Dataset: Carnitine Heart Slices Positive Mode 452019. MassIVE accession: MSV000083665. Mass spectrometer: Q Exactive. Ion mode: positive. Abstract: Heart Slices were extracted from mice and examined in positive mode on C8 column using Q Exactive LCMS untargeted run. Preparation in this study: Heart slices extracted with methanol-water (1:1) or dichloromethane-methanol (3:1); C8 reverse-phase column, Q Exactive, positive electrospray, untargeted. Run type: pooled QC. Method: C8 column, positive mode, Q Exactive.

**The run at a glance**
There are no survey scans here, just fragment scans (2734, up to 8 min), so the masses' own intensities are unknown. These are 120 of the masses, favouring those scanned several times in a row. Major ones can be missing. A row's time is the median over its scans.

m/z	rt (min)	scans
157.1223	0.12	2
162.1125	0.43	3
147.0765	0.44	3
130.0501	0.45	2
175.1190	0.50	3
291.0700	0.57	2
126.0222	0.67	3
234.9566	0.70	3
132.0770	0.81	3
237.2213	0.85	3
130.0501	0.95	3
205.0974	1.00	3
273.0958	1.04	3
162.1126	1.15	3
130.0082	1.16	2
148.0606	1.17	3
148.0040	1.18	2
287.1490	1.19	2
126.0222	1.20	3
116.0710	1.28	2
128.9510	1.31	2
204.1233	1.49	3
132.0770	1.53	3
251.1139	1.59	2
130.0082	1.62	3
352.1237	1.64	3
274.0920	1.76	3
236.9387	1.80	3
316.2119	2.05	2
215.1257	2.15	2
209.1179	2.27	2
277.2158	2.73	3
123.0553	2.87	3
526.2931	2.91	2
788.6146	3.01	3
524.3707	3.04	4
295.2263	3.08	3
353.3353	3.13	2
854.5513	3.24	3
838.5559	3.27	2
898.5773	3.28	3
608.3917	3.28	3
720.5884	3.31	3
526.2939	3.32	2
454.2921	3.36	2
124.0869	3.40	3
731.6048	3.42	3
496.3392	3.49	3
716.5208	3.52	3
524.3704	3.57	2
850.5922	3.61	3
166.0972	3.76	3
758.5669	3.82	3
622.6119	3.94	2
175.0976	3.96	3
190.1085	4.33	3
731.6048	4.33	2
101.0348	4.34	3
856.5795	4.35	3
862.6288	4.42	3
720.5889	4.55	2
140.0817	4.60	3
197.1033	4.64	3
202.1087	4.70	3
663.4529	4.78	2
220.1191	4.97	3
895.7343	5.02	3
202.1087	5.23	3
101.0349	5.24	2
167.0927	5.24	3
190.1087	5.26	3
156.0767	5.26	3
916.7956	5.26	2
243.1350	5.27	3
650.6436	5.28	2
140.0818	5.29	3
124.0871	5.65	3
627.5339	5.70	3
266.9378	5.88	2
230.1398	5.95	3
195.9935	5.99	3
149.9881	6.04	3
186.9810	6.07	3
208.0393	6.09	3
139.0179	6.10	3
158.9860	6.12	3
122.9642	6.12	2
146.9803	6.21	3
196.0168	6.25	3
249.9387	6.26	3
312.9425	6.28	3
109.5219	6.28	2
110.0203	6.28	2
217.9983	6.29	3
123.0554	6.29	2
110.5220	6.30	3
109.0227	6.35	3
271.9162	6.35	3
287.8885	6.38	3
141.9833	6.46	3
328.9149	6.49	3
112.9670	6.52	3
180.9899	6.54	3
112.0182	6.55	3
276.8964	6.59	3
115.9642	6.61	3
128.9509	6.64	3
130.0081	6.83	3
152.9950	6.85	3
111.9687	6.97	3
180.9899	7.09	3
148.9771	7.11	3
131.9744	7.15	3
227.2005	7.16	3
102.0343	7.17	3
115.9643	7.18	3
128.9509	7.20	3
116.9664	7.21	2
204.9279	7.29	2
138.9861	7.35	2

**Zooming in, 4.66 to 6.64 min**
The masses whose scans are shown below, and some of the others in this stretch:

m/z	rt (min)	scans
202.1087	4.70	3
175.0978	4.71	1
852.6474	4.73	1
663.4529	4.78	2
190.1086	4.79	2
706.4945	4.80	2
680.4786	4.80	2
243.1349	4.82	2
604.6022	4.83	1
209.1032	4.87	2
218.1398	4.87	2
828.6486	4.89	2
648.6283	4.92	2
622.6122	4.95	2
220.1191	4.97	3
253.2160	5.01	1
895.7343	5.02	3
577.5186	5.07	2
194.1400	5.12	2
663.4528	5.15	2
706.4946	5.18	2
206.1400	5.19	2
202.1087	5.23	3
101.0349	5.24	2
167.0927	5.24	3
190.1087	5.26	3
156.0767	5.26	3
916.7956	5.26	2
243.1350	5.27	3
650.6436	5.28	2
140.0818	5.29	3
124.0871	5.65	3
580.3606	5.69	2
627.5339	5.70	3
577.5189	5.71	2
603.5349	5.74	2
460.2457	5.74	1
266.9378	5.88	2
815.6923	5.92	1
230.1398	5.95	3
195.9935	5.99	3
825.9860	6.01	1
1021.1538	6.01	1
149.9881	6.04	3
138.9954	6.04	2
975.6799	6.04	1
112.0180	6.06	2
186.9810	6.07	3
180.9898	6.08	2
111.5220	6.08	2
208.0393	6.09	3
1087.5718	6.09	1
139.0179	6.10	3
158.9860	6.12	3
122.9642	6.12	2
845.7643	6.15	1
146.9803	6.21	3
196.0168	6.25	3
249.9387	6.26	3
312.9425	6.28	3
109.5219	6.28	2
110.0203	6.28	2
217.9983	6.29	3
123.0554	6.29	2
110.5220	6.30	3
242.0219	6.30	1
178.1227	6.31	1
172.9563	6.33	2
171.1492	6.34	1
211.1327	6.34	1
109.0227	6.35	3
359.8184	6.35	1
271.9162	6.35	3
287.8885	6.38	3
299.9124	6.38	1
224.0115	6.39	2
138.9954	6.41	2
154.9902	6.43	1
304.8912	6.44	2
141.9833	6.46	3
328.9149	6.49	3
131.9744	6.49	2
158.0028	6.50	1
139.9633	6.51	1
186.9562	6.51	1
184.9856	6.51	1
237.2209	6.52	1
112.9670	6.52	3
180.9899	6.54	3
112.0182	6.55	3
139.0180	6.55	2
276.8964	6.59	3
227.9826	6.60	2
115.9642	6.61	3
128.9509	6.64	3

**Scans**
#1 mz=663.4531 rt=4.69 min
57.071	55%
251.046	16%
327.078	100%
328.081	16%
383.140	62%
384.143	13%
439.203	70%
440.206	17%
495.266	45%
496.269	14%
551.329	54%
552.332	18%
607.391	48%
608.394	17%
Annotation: Level 3: C42H63O4P | [M+H]+ | Tris(2,4-di-tert-butylphenyl)phosphate or isomer | CC(C)(C)c1ccc(OP(=O)(Oc2ccc(C(C)(C)C)cc2C(C)(C)C)Oc2ccc(C(C)(C)C)cc2C(C)(C)C)c(C(C)(C)C)c1. Class: Organic acids and derivatives / Organic phosphoric acids and derivatives.
Assigned peaks: 327.078 C18H16O4P+; 383.140 C22H24O4P+; 439.203 C26H32O4P+; 495.266 C30H40O4P+; 551.329 C34H48O4P+; 607.391 C38H56O4P+

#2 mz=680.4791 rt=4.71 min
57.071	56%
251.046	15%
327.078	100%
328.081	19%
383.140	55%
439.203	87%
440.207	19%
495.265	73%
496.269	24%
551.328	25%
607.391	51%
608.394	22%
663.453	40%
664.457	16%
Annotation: Comes out with scan 1, and the two masses fit one molecule, C42H63O4P, as [M+H]+ there and [M+NH4]+ here. [M+NH4]+ of C42H63O4P, probably Tris(2,4-di-tert-butylphenyl)phosphate, CC(C)(C)c1ccc(OP(=O)(Oc2ccc(C(C)(C)C)cc2C(C)(C)C)Oc2ccc(C(C)(C)C)cc2C(C)(C)C)c(C(C)(C)C)c1. (p = 0.72). Likely class: Organic phosphoric acids and derivatives.
Chance of each structure for C42H63O4P [M+NH4]+: Tris(2,4-di-tert-butylphenyl)phosphate, CC(C)(C)c1ccc(OP(=O)(Oc2ccc(C(C)(C)C)cc2C(C)(C)C)Oc2ccc(C(C)(C)C)cc2C(C)(C)C)c(C(C)(C)C)c1 0.72; none of these 0.28
Assigned peaks: 57.071 C4H9+; 251.046 C12H12O4P+; 327.078 C18H16O4P+; 383.140 C22H24O4P+; 439.203 C26H32O4P+; 495.265 C30H40O4P+; 551.328 C34H48O4P+; 607.391 C38H56O4P+; 663.453 C42H64O4P+

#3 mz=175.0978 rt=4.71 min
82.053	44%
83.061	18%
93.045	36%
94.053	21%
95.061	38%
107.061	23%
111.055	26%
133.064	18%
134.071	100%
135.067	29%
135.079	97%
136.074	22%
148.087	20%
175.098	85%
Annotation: Ion formula C9H11N4+; adduct and structure open. (p = 0.99).
Assigned peaks: 83.061 C4H7N2+; 93.045 C5H5N2+; 94.053 C5H6N2+•; 95.061 C5H7N2+; 107.061 C6H7N2+; 133.064 C7H7N3+•; 134.071 C7H8N3+; 135.067 C6H7N4+; 135.079 C7H9N3+•; 148.087 C8H10N3+; 175.098 C9H11N4+ precursor

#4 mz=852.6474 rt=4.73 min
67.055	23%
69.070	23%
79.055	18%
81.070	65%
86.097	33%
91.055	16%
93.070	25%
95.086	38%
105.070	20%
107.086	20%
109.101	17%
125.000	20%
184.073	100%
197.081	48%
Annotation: Level 4: C49H91NO8P+.
Assigned peaks: 67.055 C5H7+; 69.070 C5H9+; 79.055 C6H7+; 81.070 C6H9+; 86.097 C5H12N+; 91.055 C7H7+; 93.070 C7H9+; 95.086 C7H11+; 105.070 C8H9+; 107.086 C8H11+; 109.101 C8H13+; 125.000 C2H6O4P+; 184.073 C5H15NO4P+; 197.081 C10H13O4+

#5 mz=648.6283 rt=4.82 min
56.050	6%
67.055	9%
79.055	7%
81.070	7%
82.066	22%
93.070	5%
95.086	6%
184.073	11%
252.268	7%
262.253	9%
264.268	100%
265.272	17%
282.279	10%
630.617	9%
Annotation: Lipid: Cer 18:1;O2/24:1 (C42H81NO3, [M+H]+).
Assigned peaks: 56.050 C3H6N+; 67.055 C5H7+; 79.055 C6H7+; 81.070 C6H9+; 82.066 C5H8N+; 93.070 C7H9+; 95.086 C7H11+; 252.268 C17H34N+; 262.253 C18H32N+; 264.268 C18H34N+; 282.279 C18H36NO+; 630.617 C42H80NO2+

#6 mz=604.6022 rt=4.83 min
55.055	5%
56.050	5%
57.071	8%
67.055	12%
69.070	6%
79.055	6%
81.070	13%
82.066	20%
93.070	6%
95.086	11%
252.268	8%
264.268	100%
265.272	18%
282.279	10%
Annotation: ceramide; Cer 18:1;O2/22:0; C40H79NO3; [M+H-H2O]+.
Assigned peaks: 55.055 C4H7+; 56.050 C3H6N+; 57.071 C4H9+; 67.055 C5H7+; 69.070 C5H9+; 79.055 C6H7+; 81.070 C6H9+; 82.066 C5H8N+; 93.070 C7H9+; 95.086 C7H11+; 252.268 C17H34N+; 264.268 C18H34N+

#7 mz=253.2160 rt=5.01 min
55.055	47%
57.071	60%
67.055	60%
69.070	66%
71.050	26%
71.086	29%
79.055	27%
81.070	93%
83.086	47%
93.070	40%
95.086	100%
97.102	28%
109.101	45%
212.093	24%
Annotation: Ion formula C16H29O2+; adduct and structure open. (p = 1.00).
Assigned peaks: 55.055 C4H7+; 57.071 C4H9+; 67.055 C5H7+; 69.070 C5H9+; 71.050 C4H7O+; 71.086 C5H11+; 79.055 C6H7+; 81.070 C6H9+; 83.086 C6H11+; 93.070 C7H9+; 95.086 C7H11+; 97.102 C7H13+; 109.101 C8H13+

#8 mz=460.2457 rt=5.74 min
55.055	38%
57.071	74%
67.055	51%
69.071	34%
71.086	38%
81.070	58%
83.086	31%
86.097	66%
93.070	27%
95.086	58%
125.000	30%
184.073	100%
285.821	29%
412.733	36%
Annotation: Level 3: LPC 14:4 | C22H38NO7P | [M+H]+.
Assigned peaks: 55.055 C4H7+; 57.071 C4H9+; 67.055 C5H7+; 69.071 C5H9+; 71.086 C5H11+; 81.070 C6H9+; 83.086 C6H11+; 86.097 C5H12N+; 93.070 C7H9+; 95.086 C7H11+; 125.000 C2H6O4P+; 184.073 C5H15NO4P+

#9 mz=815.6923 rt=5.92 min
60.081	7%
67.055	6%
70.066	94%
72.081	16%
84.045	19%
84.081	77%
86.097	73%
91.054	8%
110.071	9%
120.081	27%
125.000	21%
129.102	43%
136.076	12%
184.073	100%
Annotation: A weak lead: SM 42:2;O2, C47H93N2O6P, [M+H]+. The selected precursor is its M+2 isotope peak. (p = 0.61)

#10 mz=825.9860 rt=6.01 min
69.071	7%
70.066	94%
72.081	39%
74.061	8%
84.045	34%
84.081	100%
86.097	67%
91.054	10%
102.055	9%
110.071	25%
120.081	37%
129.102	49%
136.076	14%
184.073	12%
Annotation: Fragments with one fitting formula: 136.076 C8H10NO+, 120.081 C8H10N+, 110.071 C5H8N3+, 102.055 C4H8NO2+, 91.054 C7H7+, 86.097 C5H12N+, 84.081 C5H10N+, 84.045 C4H6NO+, 74.061 C3H8NO+, 72.081 C4H10N+, 70.066 C4H8N+, 69.071 C5H9+. Possible markers: 120.081 (phenylalanine immonium), 110.071 (histidine immonium), 84.081 (lysine or pipecolate immonium). Formula: undetermined. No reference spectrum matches.

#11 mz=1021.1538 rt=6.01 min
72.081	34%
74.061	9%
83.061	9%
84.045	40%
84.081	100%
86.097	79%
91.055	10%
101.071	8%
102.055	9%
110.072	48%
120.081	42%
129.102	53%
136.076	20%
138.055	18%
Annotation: Fragments with one fitting formula: 136.076 C8H10NO+, 120.081 C8H10N+, 110.072 C5H8N3+, 102.055 C4H8NO2+, 101.071 C4H9N2O+, 91.055 C7H7+, 86.097 C5H12N+, 84.081 C5H10N+, 84.045 C4H6NO+, 83.061 C4H7N2+, 74.061 C3H8NO+, 72.081 C4H10N+. Possible markers: 136.076 (tyrosine immonium), 120.081 (phenylalanine immonium), 110.072 (histidine immonium). Formula: undetermined. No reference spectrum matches.

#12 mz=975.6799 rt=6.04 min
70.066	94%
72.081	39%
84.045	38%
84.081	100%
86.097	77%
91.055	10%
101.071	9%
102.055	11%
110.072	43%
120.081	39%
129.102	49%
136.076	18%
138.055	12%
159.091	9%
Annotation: Fragments with one fitting formula: 120.081 C8H10N+, 110.072 C5H8N3+, 102.055 C4H8NO2+, 101.071 C4H9N2O+, 91.055 C7H7+, 86.097 C5H12N+, 84.081 C5H10N+, 84.045 C4H6NO+, 72.081 C4H10N+, 70.066 C4H8N+. Possible markers: 120.081 (phenylalanine immonium), 110.072 (histidine immonium), 84.081 (lysine or pipecolate immonium). Formula: undetermined. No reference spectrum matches.

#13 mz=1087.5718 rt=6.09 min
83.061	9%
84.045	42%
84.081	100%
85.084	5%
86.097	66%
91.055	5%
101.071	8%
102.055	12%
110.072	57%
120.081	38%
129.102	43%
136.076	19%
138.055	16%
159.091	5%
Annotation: Fragments with one fitting formula: 120.081 C8H10N+, 110.072 C5H8N3+, 102.055 C4H8NO2+, 101.071 C4H9N2O+, 86.097 C5H12N+, 84.081 C5H10N+, 84.045 C4H6NO+, 83.061 C4H7N2+. Possible markers: 120.081 (phenylalanine immonium), 110.072 (histidine immonium), 86.097 (leucine or isoleucine immonium). Formula: undetermined. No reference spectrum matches.

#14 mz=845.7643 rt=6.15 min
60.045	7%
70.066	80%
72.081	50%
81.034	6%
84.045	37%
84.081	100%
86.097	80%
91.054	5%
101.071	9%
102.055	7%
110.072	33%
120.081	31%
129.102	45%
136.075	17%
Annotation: Fragments with one fitting formula: 129.102 C6H13N2O+, 120.081 C8H10N+, 110.072 C5H8N3+, 102.055 C4H8NO2+, 101.071 C4H9N2O+, 91.054 C7H7+, 86.097 C5H12N+, 84.081 C5H10N+, 84.045 C4H6NO+, 81.034 C5H5O+, 72.081 C4H10N+, 70.066 C4H8N+, 60.045 C2H6NO+. Possible markers: 120.081 (phenylalanine immonium), 110.072 (histidine immonium), 84.081 (lysine or pipecolate immonium). Formula: undetermined. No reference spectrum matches.

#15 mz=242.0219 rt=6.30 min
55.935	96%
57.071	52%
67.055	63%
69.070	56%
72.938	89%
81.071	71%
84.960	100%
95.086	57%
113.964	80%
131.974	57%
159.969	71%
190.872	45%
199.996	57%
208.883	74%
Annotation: Likely inorganic or metal-containing ion. (p = 0.80)

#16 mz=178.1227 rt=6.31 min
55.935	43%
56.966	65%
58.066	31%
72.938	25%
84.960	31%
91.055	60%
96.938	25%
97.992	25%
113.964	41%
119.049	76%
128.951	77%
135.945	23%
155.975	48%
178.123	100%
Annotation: Best ion formula, uncertain: C11H16NO+. A better scan would help confirm this. Much of the strong signal is not assigned to this ion.

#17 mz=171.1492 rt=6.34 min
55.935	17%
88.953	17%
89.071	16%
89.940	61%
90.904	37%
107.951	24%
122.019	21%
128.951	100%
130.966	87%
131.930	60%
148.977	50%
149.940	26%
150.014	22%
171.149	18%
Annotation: Best ion formula, uncertain: C9H19N2O+. The call may need more than this one scan. Much of the strong signal is not assigned to this ion.

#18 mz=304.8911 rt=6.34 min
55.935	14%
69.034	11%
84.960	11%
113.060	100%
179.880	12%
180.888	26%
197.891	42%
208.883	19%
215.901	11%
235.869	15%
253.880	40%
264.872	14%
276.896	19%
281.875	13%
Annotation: Likely inorganic or metal-containing ion. (p = 0.80)

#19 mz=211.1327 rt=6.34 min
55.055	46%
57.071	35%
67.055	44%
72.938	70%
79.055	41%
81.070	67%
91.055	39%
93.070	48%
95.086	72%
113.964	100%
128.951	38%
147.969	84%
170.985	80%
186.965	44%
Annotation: Best ion formula, uncertain: C12H19O3+. (p = 0.72).
Assigned peaks: 55.055 C4H7+; 57.071 C4H9+; 67.055 C5H7+; 79.055 C6H7+; 81.070 C6H9+; 91.055 C7H7+; 93.070 C7H9+; 95.086 C7H11+

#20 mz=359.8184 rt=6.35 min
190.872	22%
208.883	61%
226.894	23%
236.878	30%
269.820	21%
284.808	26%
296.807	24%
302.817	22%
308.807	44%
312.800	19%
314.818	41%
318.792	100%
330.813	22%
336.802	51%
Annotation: Likely inorganic or metal-containing ion. (p = 0.80)

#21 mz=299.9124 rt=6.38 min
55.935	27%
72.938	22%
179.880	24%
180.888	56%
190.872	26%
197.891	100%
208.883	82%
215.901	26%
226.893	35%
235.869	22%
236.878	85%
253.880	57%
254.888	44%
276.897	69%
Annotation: Likely inorganic or metal-containing ion. (p = 0.80)

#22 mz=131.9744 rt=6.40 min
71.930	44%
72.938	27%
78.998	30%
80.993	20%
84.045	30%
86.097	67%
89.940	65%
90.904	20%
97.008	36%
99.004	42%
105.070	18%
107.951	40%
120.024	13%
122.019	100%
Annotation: Formula: undetermined. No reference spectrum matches.

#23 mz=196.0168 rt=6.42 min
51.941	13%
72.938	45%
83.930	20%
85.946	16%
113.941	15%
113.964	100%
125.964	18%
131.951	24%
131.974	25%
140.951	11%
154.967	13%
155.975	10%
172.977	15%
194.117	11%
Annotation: Likely inorganic or metal-containing ion. (p = 0.80)

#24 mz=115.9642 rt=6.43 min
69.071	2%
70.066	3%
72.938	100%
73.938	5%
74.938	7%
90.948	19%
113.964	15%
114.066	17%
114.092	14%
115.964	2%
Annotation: Formula: undetermined. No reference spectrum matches.

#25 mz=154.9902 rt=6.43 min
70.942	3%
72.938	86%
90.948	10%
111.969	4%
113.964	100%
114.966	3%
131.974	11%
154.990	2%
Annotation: Likely inorganic or metal-containing ion. (p = 0.80)

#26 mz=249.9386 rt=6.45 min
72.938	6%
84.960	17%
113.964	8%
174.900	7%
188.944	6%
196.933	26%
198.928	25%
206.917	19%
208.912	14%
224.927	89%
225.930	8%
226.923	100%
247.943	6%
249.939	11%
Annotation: Likely inorganic or metal-containing ion. (p = 0.80)

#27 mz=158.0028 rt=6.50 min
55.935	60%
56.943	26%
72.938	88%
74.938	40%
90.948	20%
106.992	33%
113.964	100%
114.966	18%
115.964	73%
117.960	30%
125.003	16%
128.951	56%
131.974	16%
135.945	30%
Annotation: Likely inorganic or metal-containing ion. (p = 0.80)

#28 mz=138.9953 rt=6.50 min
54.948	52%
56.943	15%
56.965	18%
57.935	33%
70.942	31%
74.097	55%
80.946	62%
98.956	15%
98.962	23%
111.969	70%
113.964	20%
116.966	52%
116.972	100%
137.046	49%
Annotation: Likely inorganic or metal-containing ion. (p = 0.80)

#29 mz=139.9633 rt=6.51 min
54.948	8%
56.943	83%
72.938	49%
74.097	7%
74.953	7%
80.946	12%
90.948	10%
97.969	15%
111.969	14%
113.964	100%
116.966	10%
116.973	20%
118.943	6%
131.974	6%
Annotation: Likely inorganic or metal-containing ion. (p = 0.80)

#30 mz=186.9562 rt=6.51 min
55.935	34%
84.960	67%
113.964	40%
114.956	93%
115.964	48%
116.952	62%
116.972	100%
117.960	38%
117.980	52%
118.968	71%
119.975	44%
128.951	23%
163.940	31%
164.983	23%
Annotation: Likely inorganic or metal-containing ion. (p = 0.80)

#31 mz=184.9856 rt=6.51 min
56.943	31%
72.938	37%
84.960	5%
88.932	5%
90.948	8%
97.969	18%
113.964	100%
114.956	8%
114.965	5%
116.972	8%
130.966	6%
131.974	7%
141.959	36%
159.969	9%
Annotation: Likely inorganic or metal-containing ion. (p = 0.80)

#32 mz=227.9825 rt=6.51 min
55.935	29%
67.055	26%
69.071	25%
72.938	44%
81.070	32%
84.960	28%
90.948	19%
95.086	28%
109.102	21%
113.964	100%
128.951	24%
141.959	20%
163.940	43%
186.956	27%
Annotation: Likely inorganic or metal-containing ion. (p = 0.80)

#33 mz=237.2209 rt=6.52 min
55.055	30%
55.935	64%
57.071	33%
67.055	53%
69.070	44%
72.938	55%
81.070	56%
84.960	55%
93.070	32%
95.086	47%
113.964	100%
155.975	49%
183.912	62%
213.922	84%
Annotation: Likely formula C16H28O ([M+H]+, ion C16H29O+). Much of the strong signal is not assigned to this ion.

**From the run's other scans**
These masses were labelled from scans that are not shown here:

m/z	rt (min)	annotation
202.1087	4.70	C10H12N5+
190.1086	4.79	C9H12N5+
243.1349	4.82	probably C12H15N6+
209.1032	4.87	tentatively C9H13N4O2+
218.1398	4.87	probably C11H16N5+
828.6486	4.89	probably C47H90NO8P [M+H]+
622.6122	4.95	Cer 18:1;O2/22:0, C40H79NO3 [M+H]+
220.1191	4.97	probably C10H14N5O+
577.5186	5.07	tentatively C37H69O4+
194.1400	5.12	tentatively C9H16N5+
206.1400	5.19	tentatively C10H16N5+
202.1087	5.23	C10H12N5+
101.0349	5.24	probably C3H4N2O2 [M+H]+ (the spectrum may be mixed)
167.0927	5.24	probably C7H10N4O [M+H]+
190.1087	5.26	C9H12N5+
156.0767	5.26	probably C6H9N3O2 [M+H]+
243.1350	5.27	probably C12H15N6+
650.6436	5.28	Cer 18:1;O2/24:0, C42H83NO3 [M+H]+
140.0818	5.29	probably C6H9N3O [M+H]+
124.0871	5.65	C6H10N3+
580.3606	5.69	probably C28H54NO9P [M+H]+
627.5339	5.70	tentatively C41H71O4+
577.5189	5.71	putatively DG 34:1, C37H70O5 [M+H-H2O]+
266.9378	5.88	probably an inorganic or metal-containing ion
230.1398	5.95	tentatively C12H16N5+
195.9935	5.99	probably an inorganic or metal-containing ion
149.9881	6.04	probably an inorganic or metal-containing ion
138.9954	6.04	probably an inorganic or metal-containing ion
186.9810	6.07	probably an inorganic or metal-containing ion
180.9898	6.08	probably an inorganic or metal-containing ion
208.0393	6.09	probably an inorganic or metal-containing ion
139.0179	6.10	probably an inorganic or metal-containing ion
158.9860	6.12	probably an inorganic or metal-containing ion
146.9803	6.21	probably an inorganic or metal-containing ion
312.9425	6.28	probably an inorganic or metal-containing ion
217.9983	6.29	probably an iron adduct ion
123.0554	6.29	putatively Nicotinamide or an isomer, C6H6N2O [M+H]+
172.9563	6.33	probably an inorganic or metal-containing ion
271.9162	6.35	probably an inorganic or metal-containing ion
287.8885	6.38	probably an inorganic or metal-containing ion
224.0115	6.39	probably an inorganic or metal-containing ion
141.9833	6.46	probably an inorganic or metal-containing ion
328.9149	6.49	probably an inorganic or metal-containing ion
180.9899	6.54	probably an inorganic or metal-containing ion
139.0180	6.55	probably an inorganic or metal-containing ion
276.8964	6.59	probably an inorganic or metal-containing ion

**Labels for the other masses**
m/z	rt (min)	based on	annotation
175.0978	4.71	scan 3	C9H11N4+
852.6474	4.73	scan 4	C49H91NO8P+
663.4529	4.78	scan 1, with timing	probably [M+H]+ of the molecule that gives 680.4786 (likely Tris(2,4-di-tert-butylphenyl)phosphate), usually a lab contaminant
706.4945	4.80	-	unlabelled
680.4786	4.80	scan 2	likely Tris(2,4-di-tert-butylphenyl)phosphate, C42H63O4P [M+NH4]+, usually a lab contaminant
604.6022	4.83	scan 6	Cer 18:1;O2/22:0, C40H79NO3 [M+H-H2O]+
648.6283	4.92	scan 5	Cer 18:1;O2/24:1, C42H81NO3 [M+H]+
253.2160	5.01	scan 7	C16H29O2+
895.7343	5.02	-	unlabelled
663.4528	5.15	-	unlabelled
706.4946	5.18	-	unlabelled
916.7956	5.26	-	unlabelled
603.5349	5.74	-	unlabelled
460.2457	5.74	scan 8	LPC 14:4, C22H38NO7P [M+H]+
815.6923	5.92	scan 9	perhaps an isotope peak of C47H94N2O6P+
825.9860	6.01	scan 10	unlabelled
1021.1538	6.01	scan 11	unlabelled
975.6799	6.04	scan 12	unlabelled
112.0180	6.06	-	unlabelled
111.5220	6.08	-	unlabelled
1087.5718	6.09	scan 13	unlabelled
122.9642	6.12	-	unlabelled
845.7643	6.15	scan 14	unlabelled
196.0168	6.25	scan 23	probably an inorganic or metal-containing ion
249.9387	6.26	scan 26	probably an inorganic or metal-containing ion
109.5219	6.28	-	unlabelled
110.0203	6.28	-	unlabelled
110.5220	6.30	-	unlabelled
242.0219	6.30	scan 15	probably an inorganic or metal-containing ion
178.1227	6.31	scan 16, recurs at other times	tentatively C11H16NO+ (the spectrum may be mixed) (perhaps background, or a peak's tail)
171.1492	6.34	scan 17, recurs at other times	tentatively C9H19N2O+ (the spectrum may be mixed) (perhaps background, or a peak's tail)
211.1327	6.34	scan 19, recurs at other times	tentatively C12H19O3+ (perhaps background, or a peak's tail)
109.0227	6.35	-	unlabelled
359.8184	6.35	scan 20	probably an inorganic or metal-containing ion
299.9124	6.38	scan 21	probably an inorganic or metal-containing ion
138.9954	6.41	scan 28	probably an inorganic or metal-containing ion
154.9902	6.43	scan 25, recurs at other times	probably an inorganic or metal-containing ion (perhaps background, or a peak's tail)
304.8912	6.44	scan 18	probably an inorganic or metal-containing ion
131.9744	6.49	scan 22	unlabelled
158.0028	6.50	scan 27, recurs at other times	probably an inorganic or metal-containing ion (perhaps background, or a peak's tail)
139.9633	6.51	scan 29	probably an inorganic or metal-containing ion
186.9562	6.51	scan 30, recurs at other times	probably an inorganic or metal-containing ion (perhaps background, or a peak's tail)
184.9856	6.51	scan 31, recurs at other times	probably an inorganic or metal-containing ion (perhaps background, or a peak's tail)
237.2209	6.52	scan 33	probably C16H28O [M+H]+ (the spectrum may be mixed)
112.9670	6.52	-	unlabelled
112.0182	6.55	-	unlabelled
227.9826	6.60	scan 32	probably an inorganic or metal-containing ion
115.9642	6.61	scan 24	unlabelled
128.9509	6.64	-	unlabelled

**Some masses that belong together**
- At 4.80 min, 2 masses probably come from one molecule, likely Tris(2,4-di-tert-butylphenyl)phosphate (C42H63O4P), usually a lab contaminant: 680.4786 [M+NH4]+ and 663.4529 [M+H]+.